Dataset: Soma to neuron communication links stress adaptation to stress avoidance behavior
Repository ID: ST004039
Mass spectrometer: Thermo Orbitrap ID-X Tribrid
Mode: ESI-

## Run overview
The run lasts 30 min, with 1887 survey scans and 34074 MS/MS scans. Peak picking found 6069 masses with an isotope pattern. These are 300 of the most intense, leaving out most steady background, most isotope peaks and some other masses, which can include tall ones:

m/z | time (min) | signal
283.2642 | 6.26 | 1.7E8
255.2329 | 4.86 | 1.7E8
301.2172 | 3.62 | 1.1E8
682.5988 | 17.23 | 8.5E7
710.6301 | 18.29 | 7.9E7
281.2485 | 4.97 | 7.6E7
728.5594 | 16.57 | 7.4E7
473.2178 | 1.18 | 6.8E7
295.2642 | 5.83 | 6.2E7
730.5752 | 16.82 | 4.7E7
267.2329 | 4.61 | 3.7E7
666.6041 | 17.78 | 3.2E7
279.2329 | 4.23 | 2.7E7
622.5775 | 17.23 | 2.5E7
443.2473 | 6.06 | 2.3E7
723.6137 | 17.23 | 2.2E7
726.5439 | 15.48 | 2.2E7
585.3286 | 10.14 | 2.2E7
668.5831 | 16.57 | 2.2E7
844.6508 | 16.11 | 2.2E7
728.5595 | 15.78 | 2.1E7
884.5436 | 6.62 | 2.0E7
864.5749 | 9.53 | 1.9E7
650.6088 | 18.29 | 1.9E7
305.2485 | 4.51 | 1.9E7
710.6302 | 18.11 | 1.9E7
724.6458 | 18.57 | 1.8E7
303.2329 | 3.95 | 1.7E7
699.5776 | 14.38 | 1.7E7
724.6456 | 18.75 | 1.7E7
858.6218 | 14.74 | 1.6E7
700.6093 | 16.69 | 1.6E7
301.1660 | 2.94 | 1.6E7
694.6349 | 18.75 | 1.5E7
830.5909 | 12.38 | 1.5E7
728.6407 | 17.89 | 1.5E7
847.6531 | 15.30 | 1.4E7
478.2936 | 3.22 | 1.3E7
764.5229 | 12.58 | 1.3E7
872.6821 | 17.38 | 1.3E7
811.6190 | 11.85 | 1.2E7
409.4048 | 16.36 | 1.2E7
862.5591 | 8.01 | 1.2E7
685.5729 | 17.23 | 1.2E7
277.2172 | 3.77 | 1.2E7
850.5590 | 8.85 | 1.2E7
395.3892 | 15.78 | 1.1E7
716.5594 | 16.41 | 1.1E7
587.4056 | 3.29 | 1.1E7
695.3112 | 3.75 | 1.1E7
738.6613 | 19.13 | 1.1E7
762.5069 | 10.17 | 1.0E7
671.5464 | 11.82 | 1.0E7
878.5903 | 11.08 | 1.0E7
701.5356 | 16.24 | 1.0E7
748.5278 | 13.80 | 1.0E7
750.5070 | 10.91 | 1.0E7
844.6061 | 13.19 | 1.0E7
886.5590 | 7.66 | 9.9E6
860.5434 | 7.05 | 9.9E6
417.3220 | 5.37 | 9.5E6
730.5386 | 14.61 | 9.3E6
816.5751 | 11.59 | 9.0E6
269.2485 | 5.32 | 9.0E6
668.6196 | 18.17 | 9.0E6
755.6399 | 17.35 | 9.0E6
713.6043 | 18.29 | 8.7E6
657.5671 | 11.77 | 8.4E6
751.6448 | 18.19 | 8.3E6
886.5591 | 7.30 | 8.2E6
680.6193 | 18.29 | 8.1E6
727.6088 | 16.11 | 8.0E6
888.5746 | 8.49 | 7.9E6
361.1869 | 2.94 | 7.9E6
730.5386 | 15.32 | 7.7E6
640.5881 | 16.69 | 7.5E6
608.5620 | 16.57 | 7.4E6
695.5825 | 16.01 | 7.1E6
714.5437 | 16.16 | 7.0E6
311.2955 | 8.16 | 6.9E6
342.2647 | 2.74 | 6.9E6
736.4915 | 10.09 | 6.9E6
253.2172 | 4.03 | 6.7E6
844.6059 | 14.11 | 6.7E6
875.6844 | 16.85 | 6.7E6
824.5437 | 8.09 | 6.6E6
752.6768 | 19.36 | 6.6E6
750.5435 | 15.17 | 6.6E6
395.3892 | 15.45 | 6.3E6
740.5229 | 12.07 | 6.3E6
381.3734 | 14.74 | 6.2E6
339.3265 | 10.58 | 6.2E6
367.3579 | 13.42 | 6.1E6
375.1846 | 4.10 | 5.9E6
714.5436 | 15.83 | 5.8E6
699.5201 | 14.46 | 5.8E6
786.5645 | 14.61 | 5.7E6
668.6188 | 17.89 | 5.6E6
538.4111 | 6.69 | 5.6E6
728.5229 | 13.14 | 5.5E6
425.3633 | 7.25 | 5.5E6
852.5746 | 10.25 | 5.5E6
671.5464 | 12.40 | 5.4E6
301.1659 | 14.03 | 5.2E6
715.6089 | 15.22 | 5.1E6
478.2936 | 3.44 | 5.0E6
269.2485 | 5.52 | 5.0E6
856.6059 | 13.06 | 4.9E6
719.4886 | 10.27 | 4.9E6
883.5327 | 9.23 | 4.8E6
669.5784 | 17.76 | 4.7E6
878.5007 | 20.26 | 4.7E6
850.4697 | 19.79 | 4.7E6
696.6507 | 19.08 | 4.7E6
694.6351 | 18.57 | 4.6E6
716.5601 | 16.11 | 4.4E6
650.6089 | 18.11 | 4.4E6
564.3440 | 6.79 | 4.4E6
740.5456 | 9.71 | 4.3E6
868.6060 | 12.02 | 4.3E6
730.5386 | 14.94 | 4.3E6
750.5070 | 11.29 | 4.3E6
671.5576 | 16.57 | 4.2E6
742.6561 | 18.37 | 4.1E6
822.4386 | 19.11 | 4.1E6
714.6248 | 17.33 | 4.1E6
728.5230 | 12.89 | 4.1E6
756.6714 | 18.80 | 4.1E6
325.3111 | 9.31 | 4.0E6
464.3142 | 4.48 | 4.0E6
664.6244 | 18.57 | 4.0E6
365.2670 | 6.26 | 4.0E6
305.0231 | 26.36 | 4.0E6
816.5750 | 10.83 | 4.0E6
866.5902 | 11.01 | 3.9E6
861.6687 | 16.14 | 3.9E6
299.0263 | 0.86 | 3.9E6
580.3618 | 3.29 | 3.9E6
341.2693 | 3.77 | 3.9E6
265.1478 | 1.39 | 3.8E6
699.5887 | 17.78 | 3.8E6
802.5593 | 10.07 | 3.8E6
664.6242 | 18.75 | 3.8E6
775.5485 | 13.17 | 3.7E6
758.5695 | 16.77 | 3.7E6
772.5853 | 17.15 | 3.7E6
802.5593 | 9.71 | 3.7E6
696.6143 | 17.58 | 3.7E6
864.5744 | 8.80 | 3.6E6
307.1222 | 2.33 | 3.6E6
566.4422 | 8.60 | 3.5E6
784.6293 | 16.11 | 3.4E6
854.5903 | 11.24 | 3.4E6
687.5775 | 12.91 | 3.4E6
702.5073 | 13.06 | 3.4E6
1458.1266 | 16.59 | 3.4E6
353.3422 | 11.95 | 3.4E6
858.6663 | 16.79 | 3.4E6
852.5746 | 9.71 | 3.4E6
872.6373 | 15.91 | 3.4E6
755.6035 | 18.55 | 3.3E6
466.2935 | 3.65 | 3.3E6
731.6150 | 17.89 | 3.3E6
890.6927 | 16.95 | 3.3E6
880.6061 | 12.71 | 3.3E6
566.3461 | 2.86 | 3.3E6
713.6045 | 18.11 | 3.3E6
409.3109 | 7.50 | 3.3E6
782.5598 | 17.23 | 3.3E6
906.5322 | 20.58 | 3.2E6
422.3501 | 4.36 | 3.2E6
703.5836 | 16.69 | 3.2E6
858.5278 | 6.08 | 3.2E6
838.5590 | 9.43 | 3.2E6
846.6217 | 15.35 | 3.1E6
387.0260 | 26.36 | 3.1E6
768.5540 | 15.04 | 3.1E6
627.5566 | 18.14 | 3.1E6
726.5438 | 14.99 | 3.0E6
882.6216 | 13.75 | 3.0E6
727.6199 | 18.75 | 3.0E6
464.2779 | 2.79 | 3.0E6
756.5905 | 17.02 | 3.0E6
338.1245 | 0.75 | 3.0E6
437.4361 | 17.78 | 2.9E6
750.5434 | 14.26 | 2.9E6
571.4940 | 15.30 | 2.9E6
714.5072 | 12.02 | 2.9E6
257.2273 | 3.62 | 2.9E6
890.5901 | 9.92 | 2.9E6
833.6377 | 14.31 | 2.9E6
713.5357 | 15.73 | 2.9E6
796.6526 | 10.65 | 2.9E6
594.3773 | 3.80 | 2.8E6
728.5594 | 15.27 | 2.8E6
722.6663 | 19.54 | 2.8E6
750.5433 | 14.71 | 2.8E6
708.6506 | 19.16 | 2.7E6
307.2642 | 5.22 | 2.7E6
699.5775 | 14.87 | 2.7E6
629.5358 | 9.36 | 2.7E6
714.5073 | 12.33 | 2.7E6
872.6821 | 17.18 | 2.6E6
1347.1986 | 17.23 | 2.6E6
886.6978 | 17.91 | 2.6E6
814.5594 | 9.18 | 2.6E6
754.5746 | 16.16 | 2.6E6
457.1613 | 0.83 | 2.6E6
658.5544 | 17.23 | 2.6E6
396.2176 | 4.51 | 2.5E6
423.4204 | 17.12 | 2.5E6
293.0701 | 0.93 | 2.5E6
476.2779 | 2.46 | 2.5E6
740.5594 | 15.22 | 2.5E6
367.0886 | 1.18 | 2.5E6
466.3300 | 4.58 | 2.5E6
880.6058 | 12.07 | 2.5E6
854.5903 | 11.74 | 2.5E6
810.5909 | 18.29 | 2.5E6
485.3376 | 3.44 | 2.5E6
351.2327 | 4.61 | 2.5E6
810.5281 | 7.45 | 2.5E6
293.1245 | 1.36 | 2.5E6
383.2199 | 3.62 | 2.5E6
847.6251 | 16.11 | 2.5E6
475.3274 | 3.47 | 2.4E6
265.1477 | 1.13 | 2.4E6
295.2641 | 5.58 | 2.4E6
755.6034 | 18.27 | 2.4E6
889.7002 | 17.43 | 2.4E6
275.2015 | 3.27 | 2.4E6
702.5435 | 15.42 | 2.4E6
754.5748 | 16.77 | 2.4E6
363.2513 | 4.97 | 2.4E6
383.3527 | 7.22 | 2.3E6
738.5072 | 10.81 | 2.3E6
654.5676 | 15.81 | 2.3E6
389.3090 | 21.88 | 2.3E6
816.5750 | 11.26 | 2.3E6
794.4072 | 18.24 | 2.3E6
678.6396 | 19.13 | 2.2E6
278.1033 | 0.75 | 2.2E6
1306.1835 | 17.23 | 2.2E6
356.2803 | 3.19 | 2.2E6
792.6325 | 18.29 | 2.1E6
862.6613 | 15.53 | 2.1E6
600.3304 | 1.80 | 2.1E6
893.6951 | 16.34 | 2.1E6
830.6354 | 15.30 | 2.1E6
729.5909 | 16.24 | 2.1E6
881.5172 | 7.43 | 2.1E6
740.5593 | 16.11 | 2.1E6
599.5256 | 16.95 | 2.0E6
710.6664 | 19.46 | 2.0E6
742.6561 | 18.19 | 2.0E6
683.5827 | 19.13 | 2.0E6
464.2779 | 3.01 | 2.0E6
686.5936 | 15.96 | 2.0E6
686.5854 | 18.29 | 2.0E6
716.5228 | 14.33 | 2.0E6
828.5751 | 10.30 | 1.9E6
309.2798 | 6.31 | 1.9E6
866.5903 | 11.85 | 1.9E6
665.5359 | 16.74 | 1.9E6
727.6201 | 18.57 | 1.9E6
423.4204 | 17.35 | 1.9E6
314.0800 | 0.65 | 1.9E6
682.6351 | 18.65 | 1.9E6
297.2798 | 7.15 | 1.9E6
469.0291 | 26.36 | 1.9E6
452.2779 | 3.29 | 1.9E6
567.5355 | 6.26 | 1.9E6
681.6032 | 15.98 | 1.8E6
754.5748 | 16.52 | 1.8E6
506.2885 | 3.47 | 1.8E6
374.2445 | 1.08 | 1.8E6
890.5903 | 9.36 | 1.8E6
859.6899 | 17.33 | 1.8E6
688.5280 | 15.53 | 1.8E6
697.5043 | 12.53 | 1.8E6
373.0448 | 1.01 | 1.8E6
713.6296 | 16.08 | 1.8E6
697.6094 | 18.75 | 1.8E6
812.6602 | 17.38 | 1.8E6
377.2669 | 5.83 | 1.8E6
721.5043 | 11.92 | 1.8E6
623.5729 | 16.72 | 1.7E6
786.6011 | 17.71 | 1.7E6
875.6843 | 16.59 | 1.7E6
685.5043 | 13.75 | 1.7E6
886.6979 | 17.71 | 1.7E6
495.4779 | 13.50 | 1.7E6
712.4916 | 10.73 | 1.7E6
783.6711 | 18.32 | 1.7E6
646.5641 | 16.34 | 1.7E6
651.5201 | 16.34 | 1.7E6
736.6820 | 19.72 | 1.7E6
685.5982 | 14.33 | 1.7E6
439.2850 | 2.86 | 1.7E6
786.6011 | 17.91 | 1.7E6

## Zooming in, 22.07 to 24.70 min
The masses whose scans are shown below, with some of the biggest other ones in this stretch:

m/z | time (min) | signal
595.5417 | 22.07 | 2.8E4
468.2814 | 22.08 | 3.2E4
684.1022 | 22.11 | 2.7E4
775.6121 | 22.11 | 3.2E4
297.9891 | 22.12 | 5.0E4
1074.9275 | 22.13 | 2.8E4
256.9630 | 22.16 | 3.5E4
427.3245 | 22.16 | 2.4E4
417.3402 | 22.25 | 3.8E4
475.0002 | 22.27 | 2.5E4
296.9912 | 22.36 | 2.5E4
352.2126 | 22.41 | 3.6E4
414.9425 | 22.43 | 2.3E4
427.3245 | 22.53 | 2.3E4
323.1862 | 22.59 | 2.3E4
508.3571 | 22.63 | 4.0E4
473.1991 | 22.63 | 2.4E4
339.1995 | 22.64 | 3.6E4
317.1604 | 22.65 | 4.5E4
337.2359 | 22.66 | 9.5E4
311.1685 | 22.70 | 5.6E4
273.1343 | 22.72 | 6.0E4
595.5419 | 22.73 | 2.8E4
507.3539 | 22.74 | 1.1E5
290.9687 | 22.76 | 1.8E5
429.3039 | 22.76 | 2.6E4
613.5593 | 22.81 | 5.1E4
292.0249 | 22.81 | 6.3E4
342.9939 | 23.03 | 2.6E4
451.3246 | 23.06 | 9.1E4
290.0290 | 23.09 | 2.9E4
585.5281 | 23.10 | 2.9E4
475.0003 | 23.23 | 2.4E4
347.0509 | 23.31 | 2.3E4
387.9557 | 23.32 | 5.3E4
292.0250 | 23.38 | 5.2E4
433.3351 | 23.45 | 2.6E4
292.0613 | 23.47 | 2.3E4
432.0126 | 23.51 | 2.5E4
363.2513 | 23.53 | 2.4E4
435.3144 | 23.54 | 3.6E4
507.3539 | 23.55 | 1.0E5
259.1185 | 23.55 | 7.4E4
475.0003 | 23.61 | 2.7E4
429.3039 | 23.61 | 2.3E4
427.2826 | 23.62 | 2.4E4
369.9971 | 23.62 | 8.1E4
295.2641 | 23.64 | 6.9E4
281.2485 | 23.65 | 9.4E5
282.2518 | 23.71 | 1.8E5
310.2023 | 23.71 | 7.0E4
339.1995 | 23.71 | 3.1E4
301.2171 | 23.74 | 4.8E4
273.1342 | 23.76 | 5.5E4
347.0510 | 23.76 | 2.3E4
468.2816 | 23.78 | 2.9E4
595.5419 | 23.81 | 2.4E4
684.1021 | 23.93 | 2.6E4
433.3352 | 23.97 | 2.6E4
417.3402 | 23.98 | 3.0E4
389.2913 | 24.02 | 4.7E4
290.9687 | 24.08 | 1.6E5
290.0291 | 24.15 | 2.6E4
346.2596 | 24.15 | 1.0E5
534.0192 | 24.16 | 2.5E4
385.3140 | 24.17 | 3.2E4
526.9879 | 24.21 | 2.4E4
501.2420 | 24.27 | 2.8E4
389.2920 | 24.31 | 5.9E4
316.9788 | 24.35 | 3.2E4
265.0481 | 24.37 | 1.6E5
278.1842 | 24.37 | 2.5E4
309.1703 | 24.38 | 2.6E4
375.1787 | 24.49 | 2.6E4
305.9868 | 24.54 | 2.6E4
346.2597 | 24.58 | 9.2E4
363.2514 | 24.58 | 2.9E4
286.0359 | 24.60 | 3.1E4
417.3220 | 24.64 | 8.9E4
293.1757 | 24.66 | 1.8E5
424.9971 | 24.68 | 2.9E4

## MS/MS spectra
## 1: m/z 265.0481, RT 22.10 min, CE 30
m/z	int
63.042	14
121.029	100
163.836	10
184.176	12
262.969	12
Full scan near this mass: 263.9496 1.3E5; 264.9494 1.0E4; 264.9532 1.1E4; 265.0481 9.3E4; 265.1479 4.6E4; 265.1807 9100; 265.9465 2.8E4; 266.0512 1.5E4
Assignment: Candidate ion formulas, none certain: C9H14O7P-, score 0.73. Top candidate: [M-H]- of C9H15O7P. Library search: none.

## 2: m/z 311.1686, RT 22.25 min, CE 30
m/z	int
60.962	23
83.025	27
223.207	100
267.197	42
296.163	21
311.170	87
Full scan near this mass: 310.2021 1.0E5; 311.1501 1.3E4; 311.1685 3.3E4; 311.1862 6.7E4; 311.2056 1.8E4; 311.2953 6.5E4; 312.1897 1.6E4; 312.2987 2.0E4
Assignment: Candidate ion formulas, none certain: C17H27O3S-, score 0.43. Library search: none. The spectrum may be mixed.

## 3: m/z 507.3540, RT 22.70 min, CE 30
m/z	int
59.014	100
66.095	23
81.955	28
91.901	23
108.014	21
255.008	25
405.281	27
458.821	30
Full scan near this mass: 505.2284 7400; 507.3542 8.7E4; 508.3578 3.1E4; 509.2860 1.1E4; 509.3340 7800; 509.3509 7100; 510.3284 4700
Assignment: Candidate ion formulas, none certain: C26H51O9-, score 0.29. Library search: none.

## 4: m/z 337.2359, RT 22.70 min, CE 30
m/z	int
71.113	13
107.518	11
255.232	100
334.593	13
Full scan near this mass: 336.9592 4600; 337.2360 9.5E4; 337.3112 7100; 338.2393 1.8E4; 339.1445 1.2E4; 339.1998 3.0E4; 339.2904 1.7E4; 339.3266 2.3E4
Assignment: Ion formula probably C18H34NaO4-. This ion alone may not settle the call. Confidence 0.89.
Peak assignments:
- 255.232 = C16H31O2- (loss of C2H3NaO2)

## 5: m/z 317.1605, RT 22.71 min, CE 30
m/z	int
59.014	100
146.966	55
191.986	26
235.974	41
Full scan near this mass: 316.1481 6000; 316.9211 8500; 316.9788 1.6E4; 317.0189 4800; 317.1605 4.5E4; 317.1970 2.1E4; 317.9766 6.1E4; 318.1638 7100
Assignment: Ion formula probably C15H25O7-. A better scan would help confirm this. Much of the strong signal is not assigned to this ion. The spectrum may be mixed.

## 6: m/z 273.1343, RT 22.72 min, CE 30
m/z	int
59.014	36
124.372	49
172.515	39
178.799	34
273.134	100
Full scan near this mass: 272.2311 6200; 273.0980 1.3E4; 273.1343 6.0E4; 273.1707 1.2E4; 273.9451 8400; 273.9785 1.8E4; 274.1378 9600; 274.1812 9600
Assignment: Ion formula probably C13H21O6-. A better scan would help confirm this.

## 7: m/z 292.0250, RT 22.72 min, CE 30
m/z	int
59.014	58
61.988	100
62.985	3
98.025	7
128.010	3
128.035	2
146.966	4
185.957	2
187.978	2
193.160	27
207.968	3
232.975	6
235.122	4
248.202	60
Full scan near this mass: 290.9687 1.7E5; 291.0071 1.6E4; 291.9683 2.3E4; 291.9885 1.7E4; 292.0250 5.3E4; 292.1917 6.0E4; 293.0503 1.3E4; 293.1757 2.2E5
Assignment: No formula scored well. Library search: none. The spectrum may be mixed.

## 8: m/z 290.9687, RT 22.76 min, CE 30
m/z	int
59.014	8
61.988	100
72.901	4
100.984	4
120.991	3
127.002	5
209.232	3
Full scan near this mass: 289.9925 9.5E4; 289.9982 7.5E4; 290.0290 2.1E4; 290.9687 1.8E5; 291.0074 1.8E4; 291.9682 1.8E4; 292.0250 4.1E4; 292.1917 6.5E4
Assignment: Candidate ion formulas, none certain: C8H5Cl2N4O4-, score 0.37. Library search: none.

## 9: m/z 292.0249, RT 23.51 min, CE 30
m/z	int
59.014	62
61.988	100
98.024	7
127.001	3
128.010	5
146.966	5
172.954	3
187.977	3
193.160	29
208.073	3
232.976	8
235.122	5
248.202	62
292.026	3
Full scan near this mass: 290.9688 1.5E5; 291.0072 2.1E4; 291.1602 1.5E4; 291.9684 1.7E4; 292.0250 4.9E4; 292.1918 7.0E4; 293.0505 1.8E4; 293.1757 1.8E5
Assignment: No formula scored well. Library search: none. The spectrum may be mixed.

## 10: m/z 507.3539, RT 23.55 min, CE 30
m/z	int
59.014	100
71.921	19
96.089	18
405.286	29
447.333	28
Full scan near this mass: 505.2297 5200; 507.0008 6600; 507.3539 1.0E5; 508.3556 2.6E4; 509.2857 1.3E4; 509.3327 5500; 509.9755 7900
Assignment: Losses from the precursor: C2H4O2 to 447.333. Candidate ion formulas, none certain: C26H51O9-, score 0.54. Under C26H51O9-: fragments: 447.333 C24H47O7-, 405.286 C21H41O7-, 59.014 C2H3O2-. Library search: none.

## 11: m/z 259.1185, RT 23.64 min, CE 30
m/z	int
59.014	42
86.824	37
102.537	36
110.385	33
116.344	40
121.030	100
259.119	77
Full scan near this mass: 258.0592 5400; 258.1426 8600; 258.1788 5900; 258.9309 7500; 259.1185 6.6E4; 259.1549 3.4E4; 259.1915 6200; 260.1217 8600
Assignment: Composition C12H19O6-; not identified further.

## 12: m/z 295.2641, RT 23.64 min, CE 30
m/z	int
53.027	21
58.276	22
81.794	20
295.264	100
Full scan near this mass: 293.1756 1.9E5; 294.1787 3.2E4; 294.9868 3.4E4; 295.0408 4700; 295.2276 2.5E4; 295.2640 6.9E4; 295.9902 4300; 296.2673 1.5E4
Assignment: Ion formula probably C19H35O2-. A better scan would help confirm this. The spectrum may be mixed.

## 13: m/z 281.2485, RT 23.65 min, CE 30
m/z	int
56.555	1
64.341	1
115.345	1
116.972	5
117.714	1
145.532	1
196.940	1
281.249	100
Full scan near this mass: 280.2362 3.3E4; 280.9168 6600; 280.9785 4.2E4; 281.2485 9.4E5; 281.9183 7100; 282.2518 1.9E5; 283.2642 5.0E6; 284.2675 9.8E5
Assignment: Ion formula probably C18H33O2-. A better scan would help confirm this.

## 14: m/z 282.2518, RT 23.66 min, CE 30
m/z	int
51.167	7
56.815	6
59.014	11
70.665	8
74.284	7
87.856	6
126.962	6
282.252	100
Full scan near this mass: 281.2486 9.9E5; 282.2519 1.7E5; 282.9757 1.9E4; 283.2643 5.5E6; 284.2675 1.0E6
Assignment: Ion formula probably C18H33O2-. What was isolated is the M+1 isotope of that ion.

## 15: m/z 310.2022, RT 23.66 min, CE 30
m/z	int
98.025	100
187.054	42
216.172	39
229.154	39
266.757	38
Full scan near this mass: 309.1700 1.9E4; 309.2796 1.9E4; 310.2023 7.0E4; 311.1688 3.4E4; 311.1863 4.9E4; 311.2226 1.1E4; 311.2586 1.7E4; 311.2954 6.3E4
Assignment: Composition C17H28NO4-; not identified further. A better scan would help confirm this.

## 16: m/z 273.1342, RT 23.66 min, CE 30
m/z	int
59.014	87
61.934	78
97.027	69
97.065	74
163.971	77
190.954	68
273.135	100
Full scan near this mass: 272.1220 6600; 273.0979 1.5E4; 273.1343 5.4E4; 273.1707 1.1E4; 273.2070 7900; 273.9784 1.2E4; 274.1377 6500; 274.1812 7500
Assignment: Ion formula probably C13H21O6-. A better scan would help confirm this. Much of the strong signal is not assigned to this ion.

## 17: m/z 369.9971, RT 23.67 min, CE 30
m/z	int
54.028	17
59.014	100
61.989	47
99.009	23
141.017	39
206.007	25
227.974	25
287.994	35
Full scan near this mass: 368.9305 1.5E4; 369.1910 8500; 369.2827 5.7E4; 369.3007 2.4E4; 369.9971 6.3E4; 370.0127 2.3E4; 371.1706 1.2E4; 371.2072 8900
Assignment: Likely magnesium adduct ion: MgC16H9NO6Cl-. Confidence 0.51. The spectrum may be mixed.

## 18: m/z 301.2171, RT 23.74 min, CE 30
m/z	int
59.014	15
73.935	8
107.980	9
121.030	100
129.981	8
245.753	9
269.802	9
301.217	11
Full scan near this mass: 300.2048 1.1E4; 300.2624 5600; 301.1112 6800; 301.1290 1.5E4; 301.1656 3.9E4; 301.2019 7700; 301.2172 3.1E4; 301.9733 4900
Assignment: Ion formula probably C20H29O2-. Confidence 0.81. The spectrum may be mixed.
Peak assignments:
- 301.217 = precursor
- 121.030 = C7H5O2-
- 59.014 = C2H3O2-

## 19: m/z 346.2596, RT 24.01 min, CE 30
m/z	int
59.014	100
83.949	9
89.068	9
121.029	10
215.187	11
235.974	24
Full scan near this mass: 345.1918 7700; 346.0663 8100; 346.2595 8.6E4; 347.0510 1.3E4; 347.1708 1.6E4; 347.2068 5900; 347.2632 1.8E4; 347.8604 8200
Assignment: Composition C18H36NO5-; not identified further. Confidence 0.98.
Structure candidates for C16H33NO3 [M+CH3COO]-, most likely first:
- Lauryl diethanolamide, CCCCCCCCCCCC(=O)N(CCO)CCO (28%)
- N-[2-(2-hydroxyethoxy)ethyl]dodecanamide, CCCCCCCCCCCC(=O)NCCOCCO (4%)
- not listed (68%)
Peak assignments:
- 121.029 = C7H5O2-
- 59.014 = C2H3O2-

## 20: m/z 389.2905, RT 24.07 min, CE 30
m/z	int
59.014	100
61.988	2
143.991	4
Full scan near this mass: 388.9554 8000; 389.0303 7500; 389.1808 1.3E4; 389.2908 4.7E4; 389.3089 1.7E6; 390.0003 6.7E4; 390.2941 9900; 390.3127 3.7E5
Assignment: Composition C21H41O6-; not identified further. Confidence 0.98.
Peak assignments:
- 59.014 = C2H3O2-

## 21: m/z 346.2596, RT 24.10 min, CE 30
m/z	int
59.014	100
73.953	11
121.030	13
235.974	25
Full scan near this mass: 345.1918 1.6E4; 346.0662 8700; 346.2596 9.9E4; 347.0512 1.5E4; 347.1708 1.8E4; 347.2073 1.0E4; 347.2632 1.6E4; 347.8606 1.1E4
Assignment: Composition C18H36NO5-; not identified further. Confidence 0.98.
Structure candidates for C16H33NO3 [M+CH3COO]-, most likely first:
- Lauryl diethanolamide, CCCCCCCCCCCC(=O)N(CCO)CCO (28%)
- N-[2-(2-hydroxyethoxy)ethyl]dodecanamide, CCCCCCCCCCCC(=O)NCCOCCO (4%)
- not listed (68%)
Peak assignments:
- 121.030 = C7H5O2-
- 59.014 = C2H3O2-

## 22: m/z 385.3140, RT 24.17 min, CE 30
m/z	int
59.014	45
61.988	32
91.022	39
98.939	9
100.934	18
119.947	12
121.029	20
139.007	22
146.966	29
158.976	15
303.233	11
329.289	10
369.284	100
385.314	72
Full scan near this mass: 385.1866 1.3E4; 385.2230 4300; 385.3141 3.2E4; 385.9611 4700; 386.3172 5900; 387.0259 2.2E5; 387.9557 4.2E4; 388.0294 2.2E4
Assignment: No formula scored well. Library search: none.

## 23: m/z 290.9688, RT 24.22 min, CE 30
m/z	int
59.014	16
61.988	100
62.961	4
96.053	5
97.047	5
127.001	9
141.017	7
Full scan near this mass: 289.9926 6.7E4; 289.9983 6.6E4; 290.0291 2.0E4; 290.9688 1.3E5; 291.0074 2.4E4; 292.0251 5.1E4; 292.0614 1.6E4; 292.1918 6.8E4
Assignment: Candidate ion formulas, none certain: C8H5Cl2N4O4-, score 0.09. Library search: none.

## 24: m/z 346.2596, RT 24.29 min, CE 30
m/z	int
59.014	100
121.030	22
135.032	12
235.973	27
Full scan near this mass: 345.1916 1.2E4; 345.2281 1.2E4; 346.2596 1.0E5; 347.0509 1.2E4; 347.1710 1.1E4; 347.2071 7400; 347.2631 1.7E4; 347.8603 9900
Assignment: Composition C18H36NO5-; not identified further. Confidence 0.98.
Structure candidates for C16H33NO3 [M+CH3COO]-, most likely first:
- Lauryl diethanolamide, CCCCCCCCCCCC(=O)N(CCO)CCO (28%)
- N-[2-(2-hydroxyethoxy)ethyl]dodecanamide, CCCCCCCCCCCC(=O)NCCOCCO (4%)
- not listed (68%)
Peak assignments:
- 121.030 = C7H5O2-
- 59.014 = C2H3O2-

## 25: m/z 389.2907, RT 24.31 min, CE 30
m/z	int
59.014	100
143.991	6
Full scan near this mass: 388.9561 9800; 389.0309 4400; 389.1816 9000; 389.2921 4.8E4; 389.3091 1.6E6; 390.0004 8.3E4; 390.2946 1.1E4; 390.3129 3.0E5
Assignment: Composition C21H41O6-; not identified further. Confidence 0.90.
Peak assignments:
- 59.014 = C2H3O2-

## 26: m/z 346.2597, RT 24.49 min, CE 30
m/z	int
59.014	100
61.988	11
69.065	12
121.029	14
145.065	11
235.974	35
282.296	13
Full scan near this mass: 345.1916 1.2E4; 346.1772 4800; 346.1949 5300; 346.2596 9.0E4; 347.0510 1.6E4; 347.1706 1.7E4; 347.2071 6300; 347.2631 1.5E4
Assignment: Composition C18H36NO5-; not identified further. Confidence 0.98.
Peak assignments:
- 145.065 = C10H9O-
- 121.029 = C7H5O2-
- 59.014 = C2H3O2-

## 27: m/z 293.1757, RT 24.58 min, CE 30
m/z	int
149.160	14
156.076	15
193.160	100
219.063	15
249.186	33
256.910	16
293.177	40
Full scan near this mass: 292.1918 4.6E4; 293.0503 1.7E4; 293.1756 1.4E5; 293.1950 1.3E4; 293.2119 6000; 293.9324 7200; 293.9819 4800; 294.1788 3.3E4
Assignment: Composition C17H25O4-; not identified further. Confidence 0.93.
Peak assignments:
- 293.177 = precursor
- 249.186 = C16H25O2- (loss of CO2)
- 193.160 = C13H21O-

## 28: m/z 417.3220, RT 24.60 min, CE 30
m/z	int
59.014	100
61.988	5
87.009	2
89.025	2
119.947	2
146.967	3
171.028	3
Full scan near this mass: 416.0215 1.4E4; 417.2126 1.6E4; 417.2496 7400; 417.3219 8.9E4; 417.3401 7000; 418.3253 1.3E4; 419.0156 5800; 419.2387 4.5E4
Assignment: Composition C23H45O6-; not identified further. Confidence 0.96.
Peak assignments:
- 59.014 = C2H3O2-

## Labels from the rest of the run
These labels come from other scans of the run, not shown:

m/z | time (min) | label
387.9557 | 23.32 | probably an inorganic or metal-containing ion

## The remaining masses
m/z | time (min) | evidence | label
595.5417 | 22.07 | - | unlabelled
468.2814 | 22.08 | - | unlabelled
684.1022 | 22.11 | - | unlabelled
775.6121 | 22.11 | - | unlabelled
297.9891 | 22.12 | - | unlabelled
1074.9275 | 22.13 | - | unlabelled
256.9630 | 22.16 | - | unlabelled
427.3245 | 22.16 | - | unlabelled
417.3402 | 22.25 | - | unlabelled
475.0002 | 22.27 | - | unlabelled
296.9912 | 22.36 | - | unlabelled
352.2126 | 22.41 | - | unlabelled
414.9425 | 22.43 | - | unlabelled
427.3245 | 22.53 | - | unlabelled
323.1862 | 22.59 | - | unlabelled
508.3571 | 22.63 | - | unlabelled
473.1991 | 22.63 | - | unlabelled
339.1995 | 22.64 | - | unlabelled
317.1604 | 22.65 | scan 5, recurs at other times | tentatively C15H25O7- (the spectrum may be mixed) (perhaps background, or a peak's tail)
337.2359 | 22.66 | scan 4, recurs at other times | tentatively C18H34NaO4- (perhaps background, or a peak's tail)
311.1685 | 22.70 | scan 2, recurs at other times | unlabelled (perhaps background, or a peak's tail)
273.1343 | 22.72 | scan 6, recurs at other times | tentatively C13H21O6- (perhaps background, or a peak's tail)
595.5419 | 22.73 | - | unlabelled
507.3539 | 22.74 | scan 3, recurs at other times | unlabelled (perhaps background, or a peak's tail)
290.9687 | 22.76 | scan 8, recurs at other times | unlabelled (perhaps background, or a peak's tail)
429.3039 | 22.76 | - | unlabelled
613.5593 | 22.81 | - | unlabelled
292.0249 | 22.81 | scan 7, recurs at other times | unlabelled (perhaps background, or a peak's tail)
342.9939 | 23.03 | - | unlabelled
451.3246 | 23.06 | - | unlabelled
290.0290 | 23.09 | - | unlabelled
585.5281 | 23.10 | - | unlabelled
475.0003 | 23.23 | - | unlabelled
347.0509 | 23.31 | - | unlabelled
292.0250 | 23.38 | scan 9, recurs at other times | unlabelled (perhaps background, or a peak's tail)
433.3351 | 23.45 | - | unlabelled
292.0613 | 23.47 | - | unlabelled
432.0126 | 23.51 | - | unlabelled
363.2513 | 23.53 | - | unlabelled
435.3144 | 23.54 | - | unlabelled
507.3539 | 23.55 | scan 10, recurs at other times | unlabelled (perhaps background, or a peak's tail)
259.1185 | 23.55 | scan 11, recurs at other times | probably C12H19O6- (perhaps background, or a peak's tail)
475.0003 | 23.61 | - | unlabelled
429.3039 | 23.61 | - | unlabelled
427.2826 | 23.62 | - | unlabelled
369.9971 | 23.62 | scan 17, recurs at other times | probably a magnesium adduct ion (perhaps background, or a peak's tail)
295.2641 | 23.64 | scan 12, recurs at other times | tentatively C19H35O2- (the spectrum may be mixed) (perhaps background, or a peak's tail)
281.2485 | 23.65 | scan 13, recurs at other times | tentatively C18H33O2- (perhaps background, or a peak's tail)
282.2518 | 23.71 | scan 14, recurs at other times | perhaps an isotope peak of C18H33O2- (perhaps background, or a peak's tail)
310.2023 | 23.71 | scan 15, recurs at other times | probably C17H28NO4- (perhaps background, or a peak's tail)
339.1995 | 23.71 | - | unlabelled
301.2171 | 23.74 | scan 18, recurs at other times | tentatively C20H29O2- (the spectrum may be mixed) (perhaps background, or a peak's tail)
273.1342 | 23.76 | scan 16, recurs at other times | tentatively C13H21O6- (the spectrum may be mixed) (perhaps background, or a peak's tail)
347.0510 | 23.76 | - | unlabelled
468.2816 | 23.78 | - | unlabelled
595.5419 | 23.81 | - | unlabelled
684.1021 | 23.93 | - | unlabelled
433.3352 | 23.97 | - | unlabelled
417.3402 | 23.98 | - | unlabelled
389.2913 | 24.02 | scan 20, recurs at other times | C21H41O6- (perhaps background, or a peak's tail)
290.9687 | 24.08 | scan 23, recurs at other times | unlabelled (perhaps background, or a peak's tail)
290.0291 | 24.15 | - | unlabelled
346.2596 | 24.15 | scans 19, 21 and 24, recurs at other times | C18H36NO5- (perhaps background, or a peak's tail)
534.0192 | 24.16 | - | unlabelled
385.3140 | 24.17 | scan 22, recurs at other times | unlabelled (perhaps background, or a peak's tail)
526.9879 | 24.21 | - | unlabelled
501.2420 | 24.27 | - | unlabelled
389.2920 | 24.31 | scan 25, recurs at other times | C21H41O6- (perhaps background, or a peak's tail)
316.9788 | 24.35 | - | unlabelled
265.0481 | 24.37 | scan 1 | unlabelled
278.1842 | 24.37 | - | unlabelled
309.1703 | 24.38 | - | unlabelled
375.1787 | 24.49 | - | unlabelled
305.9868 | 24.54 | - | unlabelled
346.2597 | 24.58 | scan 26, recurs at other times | C18H36NO5- (perhaps background, or a peak's tail)
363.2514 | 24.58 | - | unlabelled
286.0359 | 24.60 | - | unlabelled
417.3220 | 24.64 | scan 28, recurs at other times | C23H45O6- (perhaps background, or a peak's tail)
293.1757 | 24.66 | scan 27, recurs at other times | C17H25O4- (perhaps background, or a peak's tail)
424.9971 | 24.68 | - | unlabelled